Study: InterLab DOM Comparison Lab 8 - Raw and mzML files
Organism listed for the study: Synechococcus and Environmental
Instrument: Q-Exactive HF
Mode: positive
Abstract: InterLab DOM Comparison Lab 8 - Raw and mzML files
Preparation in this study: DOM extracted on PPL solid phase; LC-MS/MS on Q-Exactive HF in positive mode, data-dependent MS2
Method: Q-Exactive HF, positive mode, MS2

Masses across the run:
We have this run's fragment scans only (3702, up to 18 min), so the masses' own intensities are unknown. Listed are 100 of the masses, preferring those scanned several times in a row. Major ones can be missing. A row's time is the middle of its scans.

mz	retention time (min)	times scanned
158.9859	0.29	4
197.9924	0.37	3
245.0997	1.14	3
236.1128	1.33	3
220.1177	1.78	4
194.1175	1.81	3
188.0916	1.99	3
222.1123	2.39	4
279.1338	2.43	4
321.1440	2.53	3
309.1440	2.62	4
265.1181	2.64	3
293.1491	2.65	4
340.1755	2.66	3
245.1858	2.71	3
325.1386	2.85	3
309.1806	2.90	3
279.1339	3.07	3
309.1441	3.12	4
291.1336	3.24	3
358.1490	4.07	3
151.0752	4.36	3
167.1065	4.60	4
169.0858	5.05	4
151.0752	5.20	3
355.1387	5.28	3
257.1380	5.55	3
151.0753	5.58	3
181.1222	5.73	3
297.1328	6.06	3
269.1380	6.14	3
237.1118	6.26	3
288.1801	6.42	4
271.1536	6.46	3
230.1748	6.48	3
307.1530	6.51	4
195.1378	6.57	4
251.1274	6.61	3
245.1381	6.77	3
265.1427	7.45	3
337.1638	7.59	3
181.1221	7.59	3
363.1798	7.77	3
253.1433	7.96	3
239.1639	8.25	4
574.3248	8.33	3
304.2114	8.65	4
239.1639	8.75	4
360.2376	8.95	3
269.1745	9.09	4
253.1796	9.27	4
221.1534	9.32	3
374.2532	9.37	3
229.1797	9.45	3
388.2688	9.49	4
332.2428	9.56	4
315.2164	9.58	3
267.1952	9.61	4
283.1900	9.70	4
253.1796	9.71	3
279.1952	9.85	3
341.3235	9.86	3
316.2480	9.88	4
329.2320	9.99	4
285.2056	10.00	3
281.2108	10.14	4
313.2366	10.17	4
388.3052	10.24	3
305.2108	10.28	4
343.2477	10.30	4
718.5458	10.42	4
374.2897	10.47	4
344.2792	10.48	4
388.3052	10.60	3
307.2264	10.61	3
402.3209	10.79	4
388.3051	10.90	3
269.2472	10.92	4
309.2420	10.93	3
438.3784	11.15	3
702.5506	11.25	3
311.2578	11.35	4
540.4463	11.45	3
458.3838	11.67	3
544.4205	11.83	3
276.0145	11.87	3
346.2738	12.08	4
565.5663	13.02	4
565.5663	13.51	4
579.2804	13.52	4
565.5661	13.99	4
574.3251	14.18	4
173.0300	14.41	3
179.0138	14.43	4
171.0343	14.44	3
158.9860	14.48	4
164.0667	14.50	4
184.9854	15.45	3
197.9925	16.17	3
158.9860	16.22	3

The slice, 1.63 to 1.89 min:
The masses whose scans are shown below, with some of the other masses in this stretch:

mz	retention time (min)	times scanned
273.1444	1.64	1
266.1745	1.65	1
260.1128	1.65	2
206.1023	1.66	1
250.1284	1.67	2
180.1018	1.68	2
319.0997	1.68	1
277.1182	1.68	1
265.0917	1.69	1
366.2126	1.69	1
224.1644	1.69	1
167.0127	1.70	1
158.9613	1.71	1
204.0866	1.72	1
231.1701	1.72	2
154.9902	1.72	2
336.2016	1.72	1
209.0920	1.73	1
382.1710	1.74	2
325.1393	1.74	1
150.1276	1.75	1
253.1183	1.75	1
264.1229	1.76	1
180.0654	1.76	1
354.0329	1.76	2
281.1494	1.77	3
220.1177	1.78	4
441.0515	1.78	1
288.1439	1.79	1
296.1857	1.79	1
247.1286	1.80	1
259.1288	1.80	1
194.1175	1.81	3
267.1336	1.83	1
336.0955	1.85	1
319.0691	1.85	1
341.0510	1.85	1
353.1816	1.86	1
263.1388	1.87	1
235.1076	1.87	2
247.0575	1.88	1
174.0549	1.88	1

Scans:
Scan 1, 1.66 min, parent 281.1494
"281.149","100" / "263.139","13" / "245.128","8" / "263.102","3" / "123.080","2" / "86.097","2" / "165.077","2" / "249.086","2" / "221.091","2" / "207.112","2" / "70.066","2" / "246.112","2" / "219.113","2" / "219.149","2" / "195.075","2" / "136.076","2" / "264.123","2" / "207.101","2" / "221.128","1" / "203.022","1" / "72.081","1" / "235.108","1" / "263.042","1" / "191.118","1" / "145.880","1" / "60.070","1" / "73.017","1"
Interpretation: Ion formula probably C14H21N2O4+.
Peak assignments: 281.149 C14H21N2O4+ (precursor) | 264.123 C14H18NO4+ (NH3 lost) | 263.139 C14H19N2O3+ (H2O lost) | 245.128 C14H17N2O2+ (2 H2O lost) | 235.108 C12H15N2O3+ (C2H6O lost) | 219.149 C13H19N2O+ (CH2O3 lost) | 219.113 C12H15N2O2+ (C2H6O2 lost) | 191.118 C11H15N2O+ (C3H6O3 lost) | 136.076 C8H10NO+ (C6H11NO3 lost) | 86.097 C5H12N+ (C9H9NO4 lost) | 72.081 C4H10N+ | 70.066 C4H8N+

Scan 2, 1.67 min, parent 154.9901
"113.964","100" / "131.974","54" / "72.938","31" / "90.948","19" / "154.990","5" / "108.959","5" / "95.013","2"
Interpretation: Reads as inorganic or metal-containing ion.

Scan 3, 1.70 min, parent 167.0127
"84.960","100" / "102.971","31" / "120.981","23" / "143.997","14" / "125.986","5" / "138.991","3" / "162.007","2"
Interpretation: Reads as inorganic or metal-containing ion.

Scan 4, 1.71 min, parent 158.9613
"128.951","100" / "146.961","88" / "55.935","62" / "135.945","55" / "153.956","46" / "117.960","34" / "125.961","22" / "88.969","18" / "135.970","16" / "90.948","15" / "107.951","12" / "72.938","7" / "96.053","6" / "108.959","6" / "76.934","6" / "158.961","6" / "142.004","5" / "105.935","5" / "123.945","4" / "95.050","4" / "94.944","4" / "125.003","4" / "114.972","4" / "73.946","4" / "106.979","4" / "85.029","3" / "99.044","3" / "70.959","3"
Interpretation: Reads as salt cluster ion.

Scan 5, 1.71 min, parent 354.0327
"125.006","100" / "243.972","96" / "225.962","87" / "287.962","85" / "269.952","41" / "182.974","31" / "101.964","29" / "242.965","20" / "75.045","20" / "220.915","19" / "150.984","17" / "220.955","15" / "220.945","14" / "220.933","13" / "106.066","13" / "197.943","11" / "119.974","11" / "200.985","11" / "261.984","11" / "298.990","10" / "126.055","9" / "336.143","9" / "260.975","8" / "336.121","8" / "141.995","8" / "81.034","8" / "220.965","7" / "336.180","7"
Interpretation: Reads as inorganic or metal-containing ion.

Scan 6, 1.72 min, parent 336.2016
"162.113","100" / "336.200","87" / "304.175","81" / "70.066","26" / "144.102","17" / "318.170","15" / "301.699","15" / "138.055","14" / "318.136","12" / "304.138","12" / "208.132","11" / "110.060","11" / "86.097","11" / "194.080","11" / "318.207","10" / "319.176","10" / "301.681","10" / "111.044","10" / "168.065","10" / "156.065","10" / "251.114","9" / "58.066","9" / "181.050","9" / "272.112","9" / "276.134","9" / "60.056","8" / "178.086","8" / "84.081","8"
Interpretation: Candidate ion formulas, none certain: C15H30NO7+ 0.79. Under C15H30NO7+: assigned product ions: 319.176 C15H27O7+, 304.175 C14H26NO6+, 251.114 C10H19O7+, 181.050 C9H9O4+, 178.086 C10H12NO2+, 168.065 C8H10NO3+, 162.113 C7H16NO3+, 156.065 C7H10NO3+, 111.044 C6H7O2+. Precursor loses NH3 to 319.176, CH4O to 304.175.

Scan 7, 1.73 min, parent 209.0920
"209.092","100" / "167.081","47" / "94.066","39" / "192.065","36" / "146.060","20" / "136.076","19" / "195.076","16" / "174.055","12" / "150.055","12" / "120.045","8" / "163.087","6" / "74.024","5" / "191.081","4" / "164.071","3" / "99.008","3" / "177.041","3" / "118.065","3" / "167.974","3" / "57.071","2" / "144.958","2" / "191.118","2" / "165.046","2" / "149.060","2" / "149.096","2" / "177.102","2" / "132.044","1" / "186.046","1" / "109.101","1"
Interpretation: [M+H]+ of C10H12N2O3; probably Kynurenine, Nc1ccccc1C(=O)CC(N)C(=O)O or a near isomer.
Chance of each structure for C10H12N2O3 [M+H]+: 0.18 Kynurenine, Nc1ccccc1C(=O)CC(N)C(=O)O | 0.82 not listed
Peak assignments: 209.092 C10H13N2O3+ (precursor) | 195.076 C9H11N2O3+ (CH2 lost) | 192.065 C10H10NO3+ (NH3 lost) | 191.081 C10H11N2O2+ (H2O lost) | 174.055 C10H8NO2+ (H2O + NH3 lost) | 167.081 C8H11N2O2+ (C2H2O lost) | 164.071 C9H10NO2+ (CH3NO lost) | 163.087 C9H11N2O+ (CH2O2 lost) | 150.055 C8H8NO2+ (C2H5NO lost) | 149.060 C9H9O2+ (CH4N2O lost) | 146.060 C9H8NO+ (CH5NO2 lost) | 136.076 C8H10NO+ (C2H3NO2 lost) | 120.045 C7H6NO+ (C3H7NO2 lost) | 118.065 C8H8N+ (C2H5NO3 lost) | 99.008 C4H3O3+ (C6H10N2 lost) | 94.066 C6H8N+ (C4H5NO3 lost) | 74.024 C2H4NO2+ (C8H9NO lost) | 57.071 C4H9+ (C6H4N2O3 lost)

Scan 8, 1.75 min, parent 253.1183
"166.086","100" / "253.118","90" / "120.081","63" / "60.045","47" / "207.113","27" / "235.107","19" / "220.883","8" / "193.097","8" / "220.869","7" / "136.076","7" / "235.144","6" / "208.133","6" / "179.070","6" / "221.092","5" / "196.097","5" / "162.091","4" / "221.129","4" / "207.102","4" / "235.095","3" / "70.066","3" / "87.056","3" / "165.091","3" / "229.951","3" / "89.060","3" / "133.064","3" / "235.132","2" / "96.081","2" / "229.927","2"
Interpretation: [M+H]+ of C12H16N2O4; a weak lead is Ser-phe, NC(CO)C(=O)NC(Cc1ccccc1)C(=O)O or something close to it. Class: Carboxylic acids and derivatives.
Peak assignments: 253.118 C12H17N2O4+ (precursor) | 221.092 C11H13N2O3+ (CH4O lost) | 207.113 C11H15N2O2+ (CH2O2 lost) | 196.097 C10H14NO3+ (C2H3NO lost) | 193.097 C10H13N2O2+ (C2H4O2 lost) | 179.070 C10H11O3+ (C2H6N2O lost) | 166.086 C9H12NO2+ (C3H5NO2 lost) | 162.091 C10H12NO+ (C2H5NO3 lost) | 136.076 C8H10NO+ (C4H7NO3 lost) | 120.081 C8H10N+ (C4H7NO4 lost) | 60.045 C2H6NO+ (C10H11NO3 lost)

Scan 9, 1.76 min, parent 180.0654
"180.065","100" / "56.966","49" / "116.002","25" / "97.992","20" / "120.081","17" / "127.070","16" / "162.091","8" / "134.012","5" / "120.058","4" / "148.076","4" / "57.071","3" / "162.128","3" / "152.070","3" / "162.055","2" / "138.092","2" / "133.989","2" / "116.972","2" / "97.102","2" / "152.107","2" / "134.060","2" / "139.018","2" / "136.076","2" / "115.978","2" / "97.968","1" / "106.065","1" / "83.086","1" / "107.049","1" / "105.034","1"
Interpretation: Ion formula probably C9H10NO3+. The call may need more than this one scan.

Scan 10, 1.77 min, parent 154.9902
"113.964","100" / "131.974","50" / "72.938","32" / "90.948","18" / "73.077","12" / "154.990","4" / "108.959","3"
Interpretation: Reads as inorganic or metal-containing ion.

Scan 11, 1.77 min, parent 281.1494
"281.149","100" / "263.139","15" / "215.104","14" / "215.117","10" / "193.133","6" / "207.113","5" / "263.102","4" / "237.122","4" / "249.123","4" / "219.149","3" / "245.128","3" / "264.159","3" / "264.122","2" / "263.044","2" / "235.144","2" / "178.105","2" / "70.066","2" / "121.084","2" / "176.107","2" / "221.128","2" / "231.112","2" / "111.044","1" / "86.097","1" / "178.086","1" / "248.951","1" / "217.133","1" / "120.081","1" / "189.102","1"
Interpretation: C14H21N2O4+; most likely C14H20N2O4 as [M+H]+. No structure assigned.
Chance of each structure for C14H20N2O4 [M+H]+: 0.26 NCCCC(NC(Cc1ccccc1)C(=O)O)C(=O)O | 0.04 2-(5-aminopentanoylamino)-3-(4-hydroxyphenyl)propanoic acid, NCCCCC(=O)NC(Cc1ccc(O)cc1)C(=O)O | 0.70 not listed
Peak assignments: 281.149 C14H21N2O4+ (precursor) | 263.139 C14H19N2O3+ (H2O lost) | 249.123 C13H17N2O3+ (CH4O lost) | 245.128 C14H17N2O2+ (2 H2O lost) | 235.144 C13H19N2O2+ (CH2O2 lost) | 231.112 C13H15N2O2+ | 215.104 C9H15N2O4+ (C5H6 lost) | 207.113 C11H15N2O2+ (C3H6O2 lost) | 193.133 C11H17N2O+ (C3H4O3 lost) | 189.102 C11H13N2O+ (C3H8O3 lost) | 178.086 C10H12NO2+ (C4H9NO2 lost) | 176.107 C11H14NO+ (C3H7NO3 lost) | 120.081 C8H10N+ (C6H11NO4 lost) | 111.044 C6H7O2+ (C8H14N2O2 lost) | 86.097 C5H12N+ (C9H9NO4 lost) | 70.066 C4H8N+

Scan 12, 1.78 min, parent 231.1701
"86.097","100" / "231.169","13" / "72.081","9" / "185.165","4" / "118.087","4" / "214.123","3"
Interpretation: [M+H]+ of C11H22N2O3; a weak lead is H-Ile-Val-OH, CCC(C)C(N)C(=O)NC(C(=O)O)C(C)C or something close to it. Class: Carboxylic acids and derivatives.
Peak assignments: 231.169 C11H23N2O3+ (precursor) | 185.165 C10H21N2O+ (CH2O2 lost) | 86.097 C5H12N+ (C6H11NO3 lost) | 72.081 C4H10N+ (C7H13NO3 lost)

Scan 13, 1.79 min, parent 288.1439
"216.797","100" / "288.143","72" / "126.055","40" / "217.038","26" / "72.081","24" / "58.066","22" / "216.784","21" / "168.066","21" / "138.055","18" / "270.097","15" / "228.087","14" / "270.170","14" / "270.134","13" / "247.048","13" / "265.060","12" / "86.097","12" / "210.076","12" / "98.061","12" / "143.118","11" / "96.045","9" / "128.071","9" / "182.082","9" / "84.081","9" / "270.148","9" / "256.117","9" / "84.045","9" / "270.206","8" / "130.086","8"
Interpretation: Precursor loses H2O to 270.134. Fragments with one fitting formula: 168.066 C8H10NO3+, 143.118 C7H15N2O+, 138.055 C7H8NO2+, 130.086 C6H12NO2+, 128.071 C6H10NO2+, 126.055 C6H8NO2+, 98.061 C5H8NO+, 96.045 C5H6NO+, 86.097 C5H12N+, 84.081 C5H10N+, 84.045 C4H6NO+.

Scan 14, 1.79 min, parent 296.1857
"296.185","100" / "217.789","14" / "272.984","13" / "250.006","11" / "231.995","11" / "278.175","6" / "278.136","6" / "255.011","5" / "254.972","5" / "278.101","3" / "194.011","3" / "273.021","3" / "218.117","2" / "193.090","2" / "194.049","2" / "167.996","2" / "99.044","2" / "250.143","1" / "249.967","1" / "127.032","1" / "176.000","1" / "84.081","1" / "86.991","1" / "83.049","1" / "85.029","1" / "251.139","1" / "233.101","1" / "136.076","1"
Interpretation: Precursor loses H2O to 278.175. Fragments with one fitting formula: 136.076 C8H10NO+, 99.044 C5H7O2+, 85.029 C4H5O2+, 84.081 C5H10N+, 83.049 C5H7O+.

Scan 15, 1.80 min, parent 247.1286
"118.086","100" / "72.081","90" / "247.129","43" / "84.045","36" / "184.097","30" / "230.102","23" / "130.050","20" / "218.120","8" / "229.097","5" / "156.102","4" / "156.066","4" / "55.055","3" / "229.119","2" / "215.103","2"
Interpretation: [M+H]+ of C10H18N2O5, probably gamma-glutamylvaline, CC(C)C(NC(=O)CCC(N)C(=O)O)C(=O)O. Class: Carboxylic acids and derivatives.
Chance of each structure for C10H18N2O5 [M+H]+: 0.70 gamma-glutamylvaline, CC(C)C(NC(=O)CCC(N)C(=O)O)C(=O)O | 0.04 2-amino-5-[[(1S)-1-carboxybutyl]amino]-5-oxopentanoic acid, CCCC(NC(=O)CCC(N)C(=O)O)C(=O)O | 0.26 not listed
Peak assignments: 247.129 C10H19N2O5+ (precursor) | 230.102 C10H16NO5+ (NH3 lost) | 184.097 C9H14NO3+ (CH5NO2 lost) | 156.102 C8H14NO2+ (C2H5NO3 lost) | 156.066 C7H10NO3+ (C3H9NO2 lost) | 130.050 C5H8NO3+ (C5H11NO2 lost) | 118.086 C5H12NO2+ (C5H7NO3 lost) | 84.045 C4H6NO+ (C6H13NO4 lost) | 72.081 C4H10N+ valine immonium

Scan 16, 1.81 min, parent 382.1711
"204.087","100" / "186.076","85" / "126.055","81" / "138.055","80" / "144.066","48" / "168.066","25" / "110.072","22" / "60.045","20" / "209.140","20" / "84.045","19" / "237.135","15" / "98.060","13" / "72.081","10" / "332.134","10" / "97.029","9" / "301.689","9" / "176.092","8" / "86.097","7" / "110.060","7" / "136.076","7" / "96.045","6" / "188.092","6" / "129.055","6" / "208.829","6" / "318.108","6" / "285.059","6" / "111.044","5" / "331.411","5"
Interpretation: Candidate ion formulas, none certain: C15H28NO10+ 0.31. Fragments with one fitting formula: 168.066 C8H10NO3+, 144.066 C6H10NO3+, 138.055 C7H8NO2+, 136.076 C8H10NO+, 129.055 C6H9O3+, 126.055 C6H8NO2+, 111.044 C6H7O2+, 110.072 C5H8N3+, 110.060 C6H8NO+, 98.060 C5H8NO+, 97.029 C5H5O2+, 96.045 C5H6NO+, 84.045 C4H6NO+.

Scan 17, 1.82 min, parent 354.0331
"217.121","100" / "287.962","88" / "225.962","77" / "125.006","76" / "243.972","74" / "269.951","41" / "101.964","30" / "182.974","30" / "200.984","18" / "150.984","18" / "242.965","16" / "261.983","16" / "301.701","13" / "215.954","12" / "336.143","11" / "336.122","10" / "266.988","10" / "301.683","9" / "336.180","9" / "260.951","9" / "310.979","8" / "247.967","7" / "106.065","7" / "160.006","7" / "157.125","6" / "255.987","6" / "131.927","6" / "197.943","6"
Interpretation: Reads as inorganic or metal-containing ion.

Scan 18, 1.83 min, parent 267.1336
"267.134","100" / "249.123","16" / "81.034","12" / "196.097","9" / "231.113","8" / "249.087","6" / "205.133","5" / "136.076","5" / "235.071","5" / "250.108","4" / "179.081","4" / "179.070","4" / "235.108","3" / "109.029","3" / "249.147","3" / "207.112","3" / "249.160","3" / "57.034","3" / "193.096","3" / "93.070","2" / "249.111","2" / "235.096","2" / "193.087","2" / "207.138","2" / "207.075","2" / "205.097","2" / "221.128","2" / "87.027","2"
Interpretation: C13H19N2O4+; most likely C13H18N2O4 as [M+H]+. No structure assigned.
Chance of each structure for C13H18N2O4 [M+H]+: 0.19 2-(4-aminobutanoylamino)-3-(4-hydroxyphenyl)propanoic acid, NCCCC(=O)NC(Cc1ccc(O)cc1)C(=O)O | 0.10 CC(CC(N)=O)NC(Cc1ccc(O)cc1)C(=O)O | 0.04 jenamidine B, CC(=CC(C)O)C1=CC(=O)N2CCCC(=O)C2(O)N1 | 0.67 not listed
Peak assignments: 267.134 C13H19N2O4+ (precursor) | 250.108 C13H16NO4+ (NH3 lost) | 249.123 C13H17N2O3+ (H2O lost) | 235.108 C12H15N2O3+ (CH4O lost) | 231.113 C13H15N2O2+ (2 H2O lost) | 221.128 C12H17N2O2+ (CH2O2 lost) | 205.097 C11H13N2O2+ (C2H6O2 lost) | 196.097 C10H14NO3+ (C3H5NO lost) | 193.087 C11H13O3+ (C2H6N2O lost) | 179.081 C9H11N2O2+ (C4H8O2 lost) | 179.070 C10H11O3+ (C3H8N2O lost) | 136.076 C8H10NO+ (C5H9NO3 lost) | 109.029 C6H5O2+ (C7H14N2O2 lost) | 93.070 C7H9+ (C6H10N2O4 lost) | 81.034 C5H5O+ (C8H14N2O3 lost) | 57.034 C3H5O+

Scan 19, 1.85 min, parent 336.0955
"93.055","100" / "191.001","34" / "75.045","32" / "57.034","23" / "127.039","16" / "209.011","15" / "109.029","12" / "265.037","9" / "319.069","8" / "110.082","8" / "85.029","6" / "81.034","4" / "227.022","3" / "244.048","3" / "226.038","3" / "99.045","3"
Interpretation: [M+NH4]+ of C9H18O10S; a weak lead is O=S(=O)(O)CC1OC(OCC(O)CO)C(O)C(O)C1O or something close to it. Class: Glycerolipids.
Peak assignments: 319.069 C9H19O10S+ (NH3 lost) | 265.037 C9H13O7S+ | 209.011 C6H9O6S+ | 191.001 C6H7O5S+ | 127.039 C6H7O3+ | 109.029 C6H5O2+ | 93.055 C3H9O3+ | 85.029 C4H5O2+ | 75.045 C3H7O2+ | 57.034 C3H5O+

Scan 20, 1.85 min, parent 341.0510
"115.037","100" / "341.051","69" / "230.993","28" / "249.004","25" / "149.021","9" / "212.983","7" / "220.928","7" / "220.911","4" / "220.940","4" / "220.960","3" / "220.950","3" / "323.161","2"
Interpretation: Appears at about the same time as scan 19, and the two masses fit one molecule, C9H18O10S, as [M+NH4]+ there and [M+Na]+ here. [M+Na]+ of C9H18O10S; a weak lead is O=S(=O)(O)CC1OC(OCC(O)CO)C(O)C(O)C1O or something close to it. Class: Glycerolipids.
Peak assignments: 341.051 C9H18NaO10S+ (precursor) | 249.004 C6H10NaO7S+ (C3H8O3 lost) | 115.037 C3H8NaO3+

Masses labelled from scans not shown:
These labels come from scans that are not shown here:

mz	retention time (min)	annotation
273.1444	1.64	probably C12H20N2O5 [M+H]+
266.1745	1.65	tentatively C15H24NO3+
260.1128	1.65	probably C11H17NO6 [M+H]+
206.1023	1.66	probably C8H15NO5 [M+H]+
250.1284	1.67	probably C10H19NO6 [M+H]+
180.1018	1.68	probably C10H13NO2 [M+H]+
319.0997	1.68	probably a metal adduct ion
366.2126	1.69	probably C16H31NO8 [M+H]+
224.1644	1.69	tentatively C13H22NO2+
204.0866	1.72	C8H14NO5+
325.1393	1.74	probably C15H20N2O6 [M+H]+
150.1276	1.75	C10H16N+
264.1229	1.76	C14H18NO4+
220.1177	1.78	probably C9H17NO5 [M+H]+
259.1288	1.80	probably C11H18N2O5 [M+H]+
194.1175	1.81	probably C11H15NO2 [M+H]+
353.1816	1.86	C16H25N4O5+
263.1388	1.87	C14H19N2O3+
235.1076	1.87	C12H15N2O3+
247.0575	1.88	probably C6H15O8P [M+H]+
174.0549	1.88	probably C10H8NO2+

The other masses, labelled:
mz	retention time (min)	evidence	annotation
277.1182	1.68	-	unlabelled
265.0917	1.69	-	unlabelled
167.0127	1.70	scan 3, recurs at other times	probably an inorganic or metal-containing ion (perhaps background, or a peak's tail)
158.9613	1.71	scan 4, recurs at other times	probably a salt cluster ion (perhaps background, or a peak's tail)
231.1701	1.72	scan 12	tentatively H-Ile-Val-OH or an isomer, C11H22N2O3 [M+H]+
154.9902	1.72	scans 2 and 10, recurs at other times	probably an inorganic or metal-containing ion (perhaps background, or a peak's tail)
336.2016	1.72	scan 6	unlabelled
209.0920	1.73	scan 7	likely Kynurenine or an isomer, C10H12N2O3 [M+H]+
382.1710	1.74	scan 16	unlabelled
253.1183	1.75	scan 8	tentatively Ser-phe or an isomer, C12H16N2O4 [M+H]+
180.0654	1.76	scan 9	tentatively C9H10NO3+
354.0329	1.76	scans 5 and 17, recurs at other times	probably an inorganic or metal-containing ion (perhaps background, or a peak's tail)
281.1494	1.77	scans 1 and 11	probably C14H20N2O4 [M+H]+
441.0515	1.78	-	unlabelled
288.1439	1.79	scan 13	unlabelled
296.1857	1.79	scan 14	unlabelled
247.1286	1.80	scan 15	likely gamma-glutamylvaline, C10H18N2O5 [M+H]+
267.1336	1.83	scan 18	probably C13H18N2O4 [M+H]+
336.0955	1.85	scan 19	tentatively O=S(=O)(O)CC1OC(OCC(O)CO)C(O)C(O)C1O or an isomer, C9H18O10S [M+NH4]+
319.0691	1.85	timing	probably [M+H]+ of the molecule that gives 336.0955 (tentatively O=S(=O)(O)CC1OC(OCC(O)CO)C(O)C(O)C1O or an isomer)
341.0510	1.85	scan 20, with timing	probably [M+Na]+ of the molecule that gives 336.0955 (tentatively O=S(=O)(O)CC1OC(OCC(O)CO)C(O)C(O)C1O or an isomer)

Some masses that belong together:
- At 1.85 min, 3 masses probably come from one molecule, tentatively O=S(=O)(O)CC1OC(OCC(O)CO)C(O)C(O)C1O or an isomer (C9H18O10S): 336.0955 [M+NH4]+, 319.0691 [M+H]+ and 341.0510 [M+Na]+.